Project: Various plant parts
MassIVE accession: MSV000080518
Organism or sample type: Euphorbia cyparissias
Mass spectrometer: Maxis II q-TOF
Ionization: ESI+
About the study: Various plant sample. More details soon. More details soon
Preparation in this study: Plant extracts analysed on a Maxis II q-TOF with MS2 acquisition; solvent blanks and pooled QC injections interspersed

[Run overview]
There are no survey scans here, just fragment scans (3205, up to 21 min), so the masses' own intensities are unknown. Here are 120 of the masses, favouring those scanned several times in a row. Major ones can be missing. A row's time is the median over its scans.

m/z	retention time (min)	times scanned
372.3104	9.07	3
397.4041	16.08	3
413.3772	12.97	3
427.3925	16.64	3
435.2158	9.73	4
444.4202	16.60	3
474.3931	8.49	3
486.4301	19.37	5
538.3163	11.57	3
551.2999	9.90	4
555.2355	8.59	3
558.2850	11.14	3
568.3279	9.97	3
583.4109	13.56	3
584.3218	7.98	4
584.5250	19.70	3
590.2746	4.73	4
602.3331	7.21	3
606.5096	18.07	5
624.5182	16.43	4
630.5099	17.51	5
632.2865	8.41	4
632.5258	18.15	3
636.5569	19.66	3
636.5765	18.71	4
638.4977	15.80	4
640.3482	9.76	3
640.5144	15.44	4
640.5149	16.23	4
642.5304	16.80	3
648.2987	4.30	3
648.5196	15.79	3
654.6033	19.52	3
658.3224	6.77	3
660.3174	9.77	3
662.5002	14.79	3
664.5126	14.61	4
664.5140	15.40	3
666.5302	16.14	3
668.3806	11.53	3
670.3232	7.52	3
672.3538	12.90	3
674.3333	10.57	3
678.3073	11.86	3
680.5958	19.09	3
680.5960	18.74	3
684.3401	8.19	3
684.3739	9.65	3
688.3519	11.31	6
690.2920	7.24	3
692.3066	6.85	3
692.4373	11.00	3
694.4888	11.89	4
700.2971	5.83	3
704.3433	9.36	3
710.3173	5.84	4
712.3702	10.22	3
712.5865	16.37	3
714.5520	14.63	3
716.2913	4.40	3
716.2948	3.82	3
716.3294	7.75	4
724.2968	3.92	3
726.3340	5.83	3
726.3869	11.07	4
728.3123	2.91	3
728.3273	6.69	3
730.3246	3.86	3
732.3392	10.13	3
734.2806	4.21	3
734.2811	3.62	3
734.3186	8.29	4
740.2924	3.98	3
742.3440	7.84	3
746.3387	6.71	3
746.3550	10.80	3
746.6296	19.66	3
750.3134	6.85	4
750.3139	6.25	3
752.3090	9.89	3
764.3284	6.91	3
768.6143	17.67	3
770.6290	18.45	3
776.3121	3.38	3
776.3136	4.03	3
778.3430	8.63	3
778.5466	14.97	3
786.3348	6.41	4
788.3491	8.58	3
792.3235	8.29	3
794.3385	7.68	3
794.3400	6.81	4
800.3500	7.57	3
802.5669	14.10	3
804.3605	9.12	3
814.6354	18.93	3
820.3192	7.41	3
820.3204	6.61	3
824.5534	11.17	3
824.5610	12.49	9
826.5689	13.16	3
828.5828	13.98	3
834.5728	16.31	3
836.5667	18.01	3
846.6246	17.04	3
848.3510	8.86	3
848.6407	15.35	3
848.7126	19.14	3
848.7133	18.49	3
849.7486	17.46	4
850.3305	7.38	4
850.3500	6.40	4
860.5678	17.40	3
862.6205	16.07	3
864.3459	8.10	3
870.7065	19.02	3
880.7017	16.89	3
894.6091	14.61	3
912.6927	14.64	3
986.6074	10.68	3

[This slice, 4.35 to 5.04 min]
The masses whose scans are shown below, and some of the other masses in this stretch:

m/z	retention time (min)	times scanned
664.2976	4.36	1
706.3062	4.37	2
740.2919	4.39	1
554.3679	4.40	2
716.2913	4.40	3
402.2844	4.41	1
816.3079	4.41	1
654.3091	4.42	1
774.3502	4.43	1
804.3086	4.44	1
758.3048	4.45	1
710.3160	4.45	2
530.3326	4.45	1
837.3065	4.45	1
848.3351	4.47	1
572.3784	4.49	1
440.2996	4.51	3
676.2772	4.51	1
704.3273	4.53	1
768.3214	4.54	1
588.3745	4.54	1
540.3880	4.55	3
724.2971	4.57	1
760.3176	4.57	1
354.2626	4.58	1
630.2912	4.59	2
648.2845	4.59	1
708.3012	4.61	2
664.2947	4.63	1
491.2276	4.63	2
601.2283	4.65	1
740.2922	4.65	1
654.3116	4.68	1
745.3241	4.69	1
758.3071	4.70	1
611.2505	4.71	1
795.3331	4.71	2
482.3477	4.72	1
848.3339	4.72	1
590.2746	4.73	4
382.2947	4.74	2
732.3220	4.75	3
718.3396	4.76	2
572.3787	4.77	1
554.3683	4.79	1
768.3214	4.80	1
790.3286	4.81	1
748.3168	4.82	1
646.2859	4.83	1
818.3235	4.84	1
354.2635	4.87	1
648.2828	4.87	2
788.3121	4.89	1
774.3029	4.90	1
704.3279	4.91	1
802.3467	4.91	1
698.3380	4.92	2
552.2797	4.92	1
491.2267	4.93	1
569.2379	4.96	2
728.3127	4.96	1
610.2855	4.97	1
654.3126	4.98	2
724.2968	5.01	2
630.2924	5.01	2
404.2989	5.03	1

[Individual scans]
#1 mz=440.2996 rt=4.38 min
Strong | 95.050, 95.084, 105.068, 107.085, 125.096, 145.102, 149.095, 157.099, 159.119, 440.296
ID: By mass alone: 145.102 C11H13+.

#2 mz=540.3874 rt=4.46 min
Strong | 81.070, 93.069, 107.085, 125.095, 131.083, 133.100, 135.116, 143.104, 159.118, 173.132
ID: The ion is C30H54NO7+.
Peaks:
- 173.132 = C13H17+
- 159.118 = C12H15+
- 135.116 = C10H15+
- 133.100 = C10H13+
- 107.085 = C8H11+
- 93.069 = C7H9+
- 81.070 = C6H9+

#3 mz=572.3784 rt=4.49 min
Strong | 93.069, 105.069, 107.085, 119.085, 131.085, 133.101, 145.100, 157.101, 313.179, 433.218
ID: Likely formula C30H50O9 ([M+NH4]+, ion C30H54NO9+).
Peaks:
- 313.179 = C20H25O3+
- 157.101 = C12H13+
- 145.100 = C11H13+
- 133.101 = C10H13+
- 131.085 = C10H11+
- 119.085 = C9H11+
- 107.085 = C8H11+
- 105.069 = C8H9+
- 93.069 = C7H9+

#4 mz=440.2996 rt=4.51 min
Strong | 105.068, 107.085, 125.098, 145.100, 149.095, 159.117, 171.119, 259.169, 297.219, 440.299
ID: Likely formula C24H38O6 ([M+NH4]+, ion C24H42NO6+).
Peaks:
- 440.299 = C24H42NO6+ (precursor)
- 159.117 = C12H15+
- 149.095 = C10H13O+
- 145.100 = C11H13+
- 107.085 = C8H11+

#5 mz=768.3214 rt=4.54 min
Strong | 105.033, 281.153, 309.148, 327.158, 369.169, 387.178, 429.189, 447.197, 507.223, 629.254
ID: The ion is C40H50NO14+.
Peaks:
- 507.223 = C26H35O10+
- 429.189 = C24H29O7+
- 387.178 = C22H27O6+
- 369.169 = C22H25O5+
- 327.158 = C20H23O4+
- 309.148 = C20H21O3+
- 281.153 = C19H21O2+
- 105.033 = C7H5O+

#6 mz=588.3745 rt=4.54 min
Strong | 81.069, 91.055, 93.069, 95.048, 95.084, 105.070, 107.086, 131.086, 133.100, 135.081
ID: The ion is C30H54NO10+.
Peaks:
- 135.081 = C9H11O+
- 133.100 = C10H13+
- 131.086 = C10H11+
- 107.086 = C8H11+
- 105.070 = C8H9+
- 95.084 = C7H11+
- 95.048 = C6H7O+
- 93.069 = C7H9+
- 91.055 = C7H7+
- 81.069 = C6H9+

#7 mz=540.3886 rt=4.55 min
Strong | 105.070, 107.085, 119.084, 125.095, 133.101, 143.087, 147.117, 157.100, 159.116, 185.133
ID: Likely formula C30H50O7 ([M+NH4]+, ion C30H54NO7+).
Peaks:
- 185.133 = C14H17+
- 159.116 = C12H15+
- 157.100 = C12H13+
- 147.117 = C11H15+
- 143.087 = C11H11+
- 133.101 = C10H13+
- 125.095 = C8H13O+
- 107.085 = C8H11+
- 105.070 = C8H9+

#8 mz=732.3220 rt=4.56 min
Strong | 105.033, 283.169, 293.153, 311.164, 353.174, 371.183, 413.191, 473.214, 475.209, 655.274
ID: The ion is C37H50NO14+.
Peaks:
- 655.274 = C35H43O12+ (C2H7NO2 lost)
- 475.209 = C29H31O6+
- 473.214 = C26H33O8+
- 371.183 = C22H27O5+
- 353.174 = C22H25O4+
- 311.164 = C20H23O3+
- 293.153 = C20H21O2+
- 283.169 = C19H23O2+
- 105.033 = C7H5O+

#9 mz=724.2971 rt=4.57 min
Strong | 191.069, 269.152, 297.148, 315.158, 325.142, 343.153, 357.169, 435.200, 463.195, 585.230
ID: Tentatively C=C1C(OC(=O)c2ccccc2)C(O)C(=O)C(C)(C)C=CC(C)C(=O)C2(OC(C)=O)C(C1OC(=O)c1ccccc1)C(OC(C)=O)C(C)(O)C2O or a related isomer (C38H42O13, [M+NH4]+).
Possible structures for C38H42O13 [M+NH4]+ (probability):
- 0.27 C=C1C(OC(=O)c2ccccc2)C(O)C(=O)C(C)(C)C=CC(C)C(=O)C2(OC(C)=O)C(C1OC(=O)c1ccccc1)C(OC(C)=O)C(C)(O)C2O
- 0.73 none of these
Peaks:
- 585.230 = C31H37O11+ (C7H9NO2 lost)
- 463.195 = C24H31O9+
- 435.200 = C23H31O8+
- 357.169 = C21H25O5+
- 343.153 = C20H23O5+
- 325.142 = C20H21O4+
- 315.158 = C19H23O4+
- 297.148 = C19H21O3+
- 269.152 = C18H21O2+
- 191.069 = C11H11O3+

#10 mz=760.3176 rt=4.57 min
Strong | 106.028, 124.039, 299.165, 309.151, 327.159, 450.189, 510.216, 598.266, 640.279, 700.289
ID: Mass differences fit C6H10O5 to 598.266.

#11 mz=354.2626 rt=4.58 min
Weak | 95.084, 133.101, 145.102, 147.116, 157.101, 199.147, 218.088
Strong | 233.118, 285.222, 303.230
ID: Tentative composition C20H36NO4+.

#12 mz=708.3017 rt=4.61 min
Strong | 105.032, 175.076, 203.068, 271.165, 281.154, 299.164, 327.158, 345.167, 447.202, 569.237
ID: Likely formula C38H42O12 ([M+NH4]+, ion C38H46NO12+).
Peaks:
- 569.237 = C31H37O10+ (C7H9NO2 lost)
- 447.202 = C24H31O8+
- 345.167 = C20H25O5+
- 327.158 = C20H23O4+
- 299.164 = C19H23O3+
- 281.154 = C19H21O2+
- 175.076 = C11H11O2+

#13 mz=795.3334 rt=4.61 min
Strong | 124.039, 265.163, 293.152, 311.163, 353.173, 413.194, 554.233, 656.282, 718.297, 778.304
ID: Likely formula C41H47NO14 ([M+NH4]+, ion C41H51N2O14+).
Possible structures for C41H47NO14 [M+NH4]+ (probability):
- 0.10 Kansuinin e, C=C1C(OC(C)=O)C(OC(=O)c2ccccc2)C(OC(=O)c2cccnc2)C(C)(C)C2OC2C(C)C(=O)C2(OC(C)=O)CC(C)C(OC(C)=O)C2C1OC(C)=O
- 0.90 none of these
Peaks:
- 778.304 = C41H48NO14+ (NH3 lost)
- 311.163 = C20H23O3+
- 265.163 = C12H25O6+
- 124.039 = C6H6NO2+

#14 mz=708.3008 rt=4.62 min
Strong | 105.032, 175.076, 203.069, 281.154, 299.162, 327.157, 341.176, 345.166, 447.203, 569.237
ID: Likely formula C38H42O12 ([M+NH4]+, ion C38H46NO12+).
Peaks:
- 569.237 = C31H37O10+ (C7H9NO2 lost)
- 447.203 = C24H31O8+
- 345.166 = C27H21+
- 341.176 = C21H25O4+
- 327.157 = C20H23O4+
- 299.162 = C19H23O3+
- 281.154 = C19H21O2+
- 203.069 = C12H11O3+
- 175.076 = C11H11O2+
- 105.032 = C7H5O+

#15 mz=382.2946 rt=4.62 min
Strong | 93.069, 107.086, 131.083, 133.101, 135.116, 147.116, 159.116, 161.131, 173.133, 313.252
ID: Likely formula C22H36O4 ([M+NH4]+, ion C22H40NO4+).
Peaks:
- 173.133 = C13H17+
- 159.116 = C12H15+
- 147.116 = C11H15+
- 135.116 = C10H15+
- 133.101 = C10H13+
- 107.086 = C8H11+
- 93.069 = C7H9+

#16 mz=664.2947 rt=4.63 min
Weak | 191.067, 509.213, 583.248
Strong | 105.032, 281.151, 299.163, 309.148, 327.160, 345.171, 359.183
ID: Likely formula C33H42O13 ([M+NH4]+, ion C33H46NO13+). Likely class: Prenol lipids.
Peaks:
- 509.213 = C21H35NO13+•
- 359.183 = C21H27O5+
- 345.171 = C20H25O5+
- 327.160 = C20H23O4+
- 309.148 = C20H21O3+
- 299.163 = C19H23O3+

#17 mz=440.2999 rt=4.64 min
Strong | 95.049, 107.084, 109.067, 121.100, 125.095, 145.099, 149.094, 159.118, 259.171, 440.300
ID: Likely formula C24H38O6 ([M+NH4]+, ion C24H42NO6+).
Peaks:
- 440.300 = C24H42NO6+ (precursor)
- 159.118 = C12H15+
- 125.095 = C8H13O+
- 121.100 = C9H13+
- 107.084 = C8H11+
- 95.049 = C6H7O+

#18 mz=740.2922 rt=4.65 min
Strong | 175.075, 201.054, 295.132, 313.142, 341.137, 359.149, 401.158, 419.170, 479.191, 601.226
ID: Formula C38H42O14, ion [M+NH4]+. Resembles Kansuinine B (C=C1C(OC(=O)c2ccccc2)C(O)C(=O)C(C)(C)C2OC2C(C)C(=O)C2(OC(C)=O)C(C1OC(=O)c1ccccc1)C(OC(C)=O)C(C)(O)C2O) but not peak for peak; possibly an isomer.
Peaks:
- 479.191 = C24H31O10+
- 401.158 = C22H25O7+
- 359.149 = C20H23O6+
- 341.137 = C20H21O5+
- 313.142 = C19H21O4+
- 295.132 = C19H19O3+
- 201.054 = C12H9O3+
- 175.075 = C11H11O2+

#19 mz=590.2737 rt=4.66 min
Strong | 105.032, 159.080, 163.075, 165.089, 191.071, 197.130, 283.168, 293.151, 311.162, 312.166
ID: Likely formula C34H36O8 ([M+NH4]+, ion C34H40NO8+).
Peaks:
- 311.162 = C20H23O3+
- 283.168 = C19H23O2+
- 191.071 = C11H11O3+
- 163.075 = C10H11O2+
- 159.080 = C11H11O+

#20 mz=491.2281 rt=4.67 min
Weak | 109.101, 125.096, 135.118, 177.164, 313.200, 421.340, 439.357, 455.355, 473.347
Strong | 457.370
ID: By mass alone: 135.118 C10H15+, 109.101 C8H13+.

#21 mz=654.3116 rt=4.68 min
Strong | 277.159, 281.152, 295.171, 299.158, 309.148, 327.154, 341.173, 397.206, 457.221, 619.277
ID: Tentative composition C32H48NO13+.
Peaks:
- 619.277 = C32H43O12+ (H2O + NH3 lost)
- 457.221 = C26H33O7+ (C6H15NO6 lost)
- 397.206 = C17H33O10+
- 341.173 = C21H25O4+
- 309.148 = C20H21O3+
- 295.171 = C20H23O2+
- 281.152 = C19H21O2+
- 277.159 = C20H21O+

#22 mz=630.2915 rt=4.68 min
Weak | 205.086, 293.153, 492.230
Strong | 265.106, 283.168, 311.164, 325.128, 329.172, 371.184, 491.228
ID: Likely formula C33H40O11 ([M+NH4]+, ion C33H44NO11+). Likely class: Prenol lipids.
Peaks:
- 491.228 = C26H35O9+ (C7H9NO2 lost)
- 371.184 = C22H27O5+
- 329.172 = C20H25O4+
- 325.128 = C16H21O7+
- 311.164 = C20H23O3+
- 293.153 = C20H21O2+
- 283.168 = C19H23O2+
- 265.106 = C14H17O5+
- 205.086 = C12H13O3+

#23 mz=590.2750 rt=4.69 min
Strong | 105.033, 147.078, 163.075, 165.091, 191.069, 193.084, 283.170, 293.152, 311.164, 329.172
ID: Likely formula C34H36O8 ([M+NH4]+, ion C34H40NO8+).
Peaks:
- 329.172 = C20H25O4+
- 311.164 = C20H23O3+
- 293.152 = C20H21O2+
- 283.170 = C19H23O2+
- 165.091 = C10H13O2+
- 163.075 = C10H11O2+
- 105.033 = C7H5O+

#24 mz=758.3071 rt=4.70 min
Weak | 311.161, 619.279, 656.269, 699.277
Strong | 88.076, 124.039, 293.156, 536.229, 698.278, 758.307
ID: By mass alone: 88.076 C4H10NO+.

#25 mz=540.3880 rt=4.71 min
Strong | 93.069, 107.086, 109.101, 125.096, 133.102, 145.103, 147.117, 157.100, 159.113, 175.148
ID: Likely formula C30H50O7 ([M+NH4]+, ion C30H54NO7+).
Peaks:
- 175.148 = C13H19+
- 157.100 = C12H13+
- 147.117 = C11H15+
- 133.102 = C10H13+
- 125.096 = C8H13O+
- 109.101 = C8H13+
- 107.086 = C8H11+
- 93.069 = C7H9+

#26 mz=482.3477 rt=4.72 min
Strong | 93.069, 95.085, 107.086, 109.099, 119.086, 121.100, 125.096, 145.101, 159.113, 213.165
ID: The ion is C27H48NO6+.
Peaks:
- 213.165 = C16H21+
- 145.101 = C11H13+
- 125.096 = C8H13O+
- 121.100 = C9H13+
- 119.086 = C9H11+
- 107.086 = C8H11+
- 95.085 = C7H11+
- 93.069 = C7H9+

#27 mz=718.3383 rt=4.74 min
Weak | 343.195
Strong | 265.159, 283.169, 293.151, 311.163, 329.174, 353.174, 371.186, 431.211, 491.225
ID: No annotation.

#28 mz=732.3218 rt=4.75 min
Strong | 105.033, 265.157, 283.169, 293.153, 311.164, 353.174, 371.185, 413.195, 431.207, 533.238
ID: Likely formula C37H46O14 ([M+NH4]+, ion C37H50NO14+).
Peaks:
- 533.238 = C28H37O10+ (C9H13NO4 lost)
- 431.207 = C24H31O7+
- 413.195 = C24H29O6+
- 371.185 = C22H27O5+
- 353.174 = C22H25O4+
- 311.164 = C20H23O3+
- 293.153 = C20H21O2+
- 283.169 = C19H23O2+
- 265.157 = C19H21O+
- 105.033 = C7H5O+

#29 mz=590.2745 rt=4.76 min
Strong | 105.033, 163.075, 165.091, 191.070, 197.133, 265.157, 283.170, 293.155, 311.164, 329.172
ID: Likely formula C34H36O8 ([M+NH4]+, ion C34H40NO8+).
Peaks:
- 311.164 = C20H23O3+
- 293.155 = C20H21O2+
- 283.170 = C19H23O2+
- 265.157 = C19H21O+
- 197.133 = C15H17+
- 191.070 = C11H11O3+
- 165.091 = C10H13O2+
- 163.075 = C10H11O2+
- 105.033 = C7H5O+

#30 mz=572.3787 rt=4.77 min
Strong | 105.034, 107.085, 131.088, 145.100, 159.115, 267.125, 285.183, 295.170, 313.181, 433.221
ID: Tentative composition C30H54NO9+. Another ion of the same compound would help confirm this.
Peaks:
- 313.181 = C20H25O3+
- 295.170 = C20H23O2+
- 285.183 = C19H25O2+
- 267.125 = C17H17NO2+•
- 107.085 = C8H11+
- 105.034 = C7H5O+

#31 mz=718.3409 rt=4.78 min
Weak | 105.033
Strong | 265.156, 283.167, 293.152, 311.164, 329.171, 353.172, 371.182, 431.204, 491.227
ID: Ranked ion formulas (unconfirmed): C30H57NO16P+, score 0.14.

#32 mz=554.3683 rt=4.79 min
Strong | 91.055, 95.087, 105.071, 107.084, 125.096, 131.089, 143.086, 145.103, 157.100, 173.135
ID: The ion is C30H52NO8+.
Peaks:
- 157.100 = C12H13+
- 143.086 = C11H11+
- 125.096 = C8H13O+
- 107.084 = C8H11+
- 105.071 = C8H9+
- 91.055 = C7H7+

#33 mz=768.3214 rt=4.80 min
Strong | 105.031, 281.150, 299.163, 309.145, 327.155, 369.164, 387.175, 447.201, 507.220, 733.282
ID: The ion is C40H50NO14+.
Peaks:
- 733.282 = C40H45O13+ (H2O + NH3 lost)
- 507.220 = C26H35O10+
- 447.201 = C24H31O8+
- 387.175 = C29H23O+
- 369.164 = C29H21+
- 299.163 = C19H23O3+

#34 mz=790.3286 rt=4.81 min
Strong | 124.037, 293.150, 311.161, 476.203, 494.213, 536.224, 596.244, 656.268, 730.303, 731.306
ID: Tentative composition C39H52NO16+.
Peaks:
- 730.303 = C37H48NO14+ (C2H4O2 lost)
- 656.268 = C34H42NO12+ (C5H10O4 lost)
- 494.213 = C25H34O10+•

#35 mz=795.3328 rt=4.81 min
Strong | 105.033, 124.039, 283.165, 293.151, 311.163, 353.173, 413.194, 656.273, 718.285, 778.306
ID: Likely formula C41H47NO14 ([M+NH4]+, ion C41H51N2O14+).
Possible structures for C41H47NO14 [M+NH4]+ (probability):
- 0.10 Kansuinin e, C=C1C(OC(C)=O)C(OC(=O)c2ccccc2)C(OC(=O)c2cccnc2)C(C)(C)C2OC2C(C)C(=O)C2(OC(C)=O)CC(C)C(OC(C)=O)C2C1OC(C)=O
- 0.90 none of these
Peaks:
- 778.306 = C41H48NO14+ (NH3 lost)
- 718.285 = C39H44NO12+ (C2H7NO2 lost)
- 311.163 = C20H23O3+
- 283.165 = C14H23N2O4+
- 124.039 = C6H6NO2+
- 105.033 = C7H5O+

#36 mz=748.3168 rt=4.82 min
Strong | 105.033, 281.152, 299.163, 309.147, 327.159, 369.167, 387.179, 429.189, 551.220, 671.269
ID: The ion is C37H50NO15+.
Peaks:
- 671.269 = C35H43O13+ (C2H7NO2 lost)
- 551.220 = C23H37NO14+•
- 429.189 = C24H29O7+
- 387.179 = C22H27O6+
- 369.167 = C22H25O5+
- 327.159 = C20H23O4+
- 309.147 = C20H21O3+
- 299.163 = C19H23O3+
- 281.152 = C19H21O2+
- 105.033 = C7H5O+

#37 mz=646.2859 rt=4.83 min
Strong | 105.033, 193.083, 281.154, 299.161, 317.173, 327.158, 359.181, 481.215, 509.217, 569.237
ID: The ion is C33H44NO12+.
Peaks:
- 569.237 = C31H37O10+ (C2H7NO2 lost)
- 509.217 = C29H33O8+ (C4H11NO4 lost)
- 481.215 = C20H35NO12+•
- 327.158 = C20H23O4+
- 317.173 = C19H25O4+
- 281.154 = C19H21O2+
- 105.033 = C7H5O+

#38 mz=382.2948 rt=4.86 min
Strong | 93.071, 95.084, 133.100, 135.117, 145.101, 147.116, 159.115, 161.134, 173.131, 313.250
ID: Tentative composition C22H40NO4+.
Peaks:
- 147.116 = C11H15+
- 145.101 = C11H13+
- 135.117 = C10H15+
- 133.100 = C10H13+
- 95.084 = C7H11+
- 93.071 = C7H9+

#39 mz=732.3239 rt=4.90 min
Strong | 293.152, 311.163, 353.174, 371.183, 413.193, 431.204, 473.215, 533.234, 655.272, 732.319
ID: Likely formula C37H46O14 ([M+NH4]+, ion C37H50NO14+).
Peaks:
- 732.319 = C37H50NO14+ (precursor)
- 655.272 = C35H43O12+ (C2H7NO2 lost)
- 533.234 = C28H37O10+ (C9H13NO4 lost)
- 473.215 = C26H33O8+
- 431.204 = C24H31O7+
- 413.193 = C24H29O6+
- 371.183 = C22H27O5+
- 353.174 = C22H25O4+
- 311.163 = C20H23O3+
- 293.152 = C20H21O2+

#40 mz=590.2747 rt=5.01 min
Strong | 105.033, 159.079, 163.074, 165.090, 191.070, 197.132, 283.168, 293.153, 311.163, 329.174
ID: Likely formula C34H36O8 ([M+NH4]+, ion C34H40NO8+).
Peaks:
- 329.174 = C20H25O4+
- 311.163 = C20H23O3+
- 293.153 = C20H21O2+
- 283.168 = C19H23O2+
- 197.132 = C15H17+
- 191.070 = C11H11O3+
- 165.090 = C10H13O2+
- 163.074 = C10H11O2+
- 105.033 = C7H5O+

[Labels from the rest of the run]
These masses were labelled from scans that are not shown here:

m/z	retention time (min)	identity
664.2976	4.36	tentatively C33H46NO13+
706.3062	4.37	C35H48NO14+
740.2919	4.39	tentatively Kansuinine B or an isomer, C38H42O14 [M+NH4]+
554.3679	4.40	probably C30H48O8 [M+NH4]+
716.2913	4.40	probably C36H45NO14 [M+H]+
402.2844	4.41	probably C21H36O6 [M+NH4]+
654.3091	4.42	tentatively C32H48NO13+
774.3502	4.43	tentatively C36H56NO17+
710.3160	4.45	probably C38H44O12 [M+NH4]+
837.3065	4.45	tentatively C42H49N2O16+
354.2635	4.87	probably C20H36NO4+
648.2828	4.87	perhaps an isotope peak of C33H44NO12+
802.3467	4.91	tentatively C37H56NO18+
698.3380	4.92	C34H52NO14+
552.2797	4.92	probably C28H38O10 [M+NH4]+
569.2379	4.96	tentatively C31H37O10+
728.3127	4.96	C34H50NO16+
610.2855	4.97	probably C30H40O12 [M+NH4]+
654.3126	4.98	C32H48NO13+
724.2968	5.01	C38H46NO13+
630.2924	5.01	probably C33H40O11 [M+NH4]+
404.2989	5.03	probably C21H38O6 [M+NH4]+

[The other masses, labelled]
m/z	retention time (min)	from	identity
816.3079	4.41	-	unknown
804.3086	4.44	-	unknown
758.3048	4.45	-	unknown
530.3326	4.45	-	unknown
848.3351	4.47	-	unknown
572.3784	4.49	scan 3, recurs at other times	probably C30H50O9 [M+NH4]+ (perhaps background, or a peak's tail)
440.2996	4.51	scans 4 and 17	probably C24H38O6 [M+NH4]+
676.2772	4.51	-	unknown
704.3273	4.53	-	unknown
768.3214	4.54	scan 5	C40H50NO14+
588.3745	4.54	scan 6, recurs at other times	C30H54NO10+ (perhaps background, or a peak's tail)
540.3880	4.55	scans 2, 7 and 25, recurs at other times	probably C30H50O7 [M+NH4]+ (perhaps background, or a peak's tail)
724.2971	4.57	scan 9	tentatively C=C1C(OC(=O)c2ccccc2)C(O)C(=O)C(C)(C)C=CC(C)C(=O)C2(OC(C)=O)C(C1OC(=O)c1ccccc1)C(OC(C)=O)C(C)(O)C2O or an isomer, C38H42O13 [M+NH4]+
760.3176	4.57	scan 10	unknown
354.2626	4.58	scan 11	tentatively C20H36NO4+
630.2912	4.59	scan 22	probably C33H40O11 [M+NH4]+
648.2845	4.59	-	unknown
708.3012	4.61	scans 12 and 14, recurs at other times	probably C38H42O12 [M+NH4]+ (perhaps background, or a peak's tail)
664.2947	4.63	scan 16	probably C33H42O13 [M+NH4]+
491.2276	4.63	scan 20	unknown
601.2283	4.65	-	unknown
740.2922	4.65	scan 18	tentatively Kansuinine B or an isomer, C38H42O14 [M+NH4]+
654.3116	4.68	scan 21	tentatively C32H48NO13+
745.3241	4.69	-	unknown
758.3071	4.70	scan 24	unknown
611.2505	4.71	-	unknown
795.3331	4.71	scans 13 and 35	probably C41H47NO14 [M+NH4]+
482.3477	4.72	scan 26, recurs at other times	C27H48NO6+ (perhaps background, or a peak's tail)
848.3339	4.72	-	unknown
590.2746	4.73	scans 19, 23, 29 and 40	probably C34H36O8 [M+NH4]+
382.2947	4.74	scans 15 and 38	probably C22H36O4 [M+NH4]+
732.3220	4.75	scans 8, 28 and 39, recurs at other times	probably C37H46O14 [M+NH4]+ (perhaps background, or a peak's tail)
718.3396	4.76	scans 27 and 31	unknown
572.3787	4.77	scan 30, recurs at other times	tentatively C30H54NO9+ (perhaps background, or a peak's tail)
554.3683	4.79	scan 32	C30H52NO8+
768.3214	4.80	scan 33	C40H50NO14+
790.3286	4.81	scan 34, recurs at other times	tentatively C39H52NO16+ (perhaps background, or a peak's tail)
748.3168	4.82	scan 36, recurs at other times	C37H50NO15+ (perhaps background, or a peak's tail)
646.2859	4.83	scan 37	C33H44NO12+
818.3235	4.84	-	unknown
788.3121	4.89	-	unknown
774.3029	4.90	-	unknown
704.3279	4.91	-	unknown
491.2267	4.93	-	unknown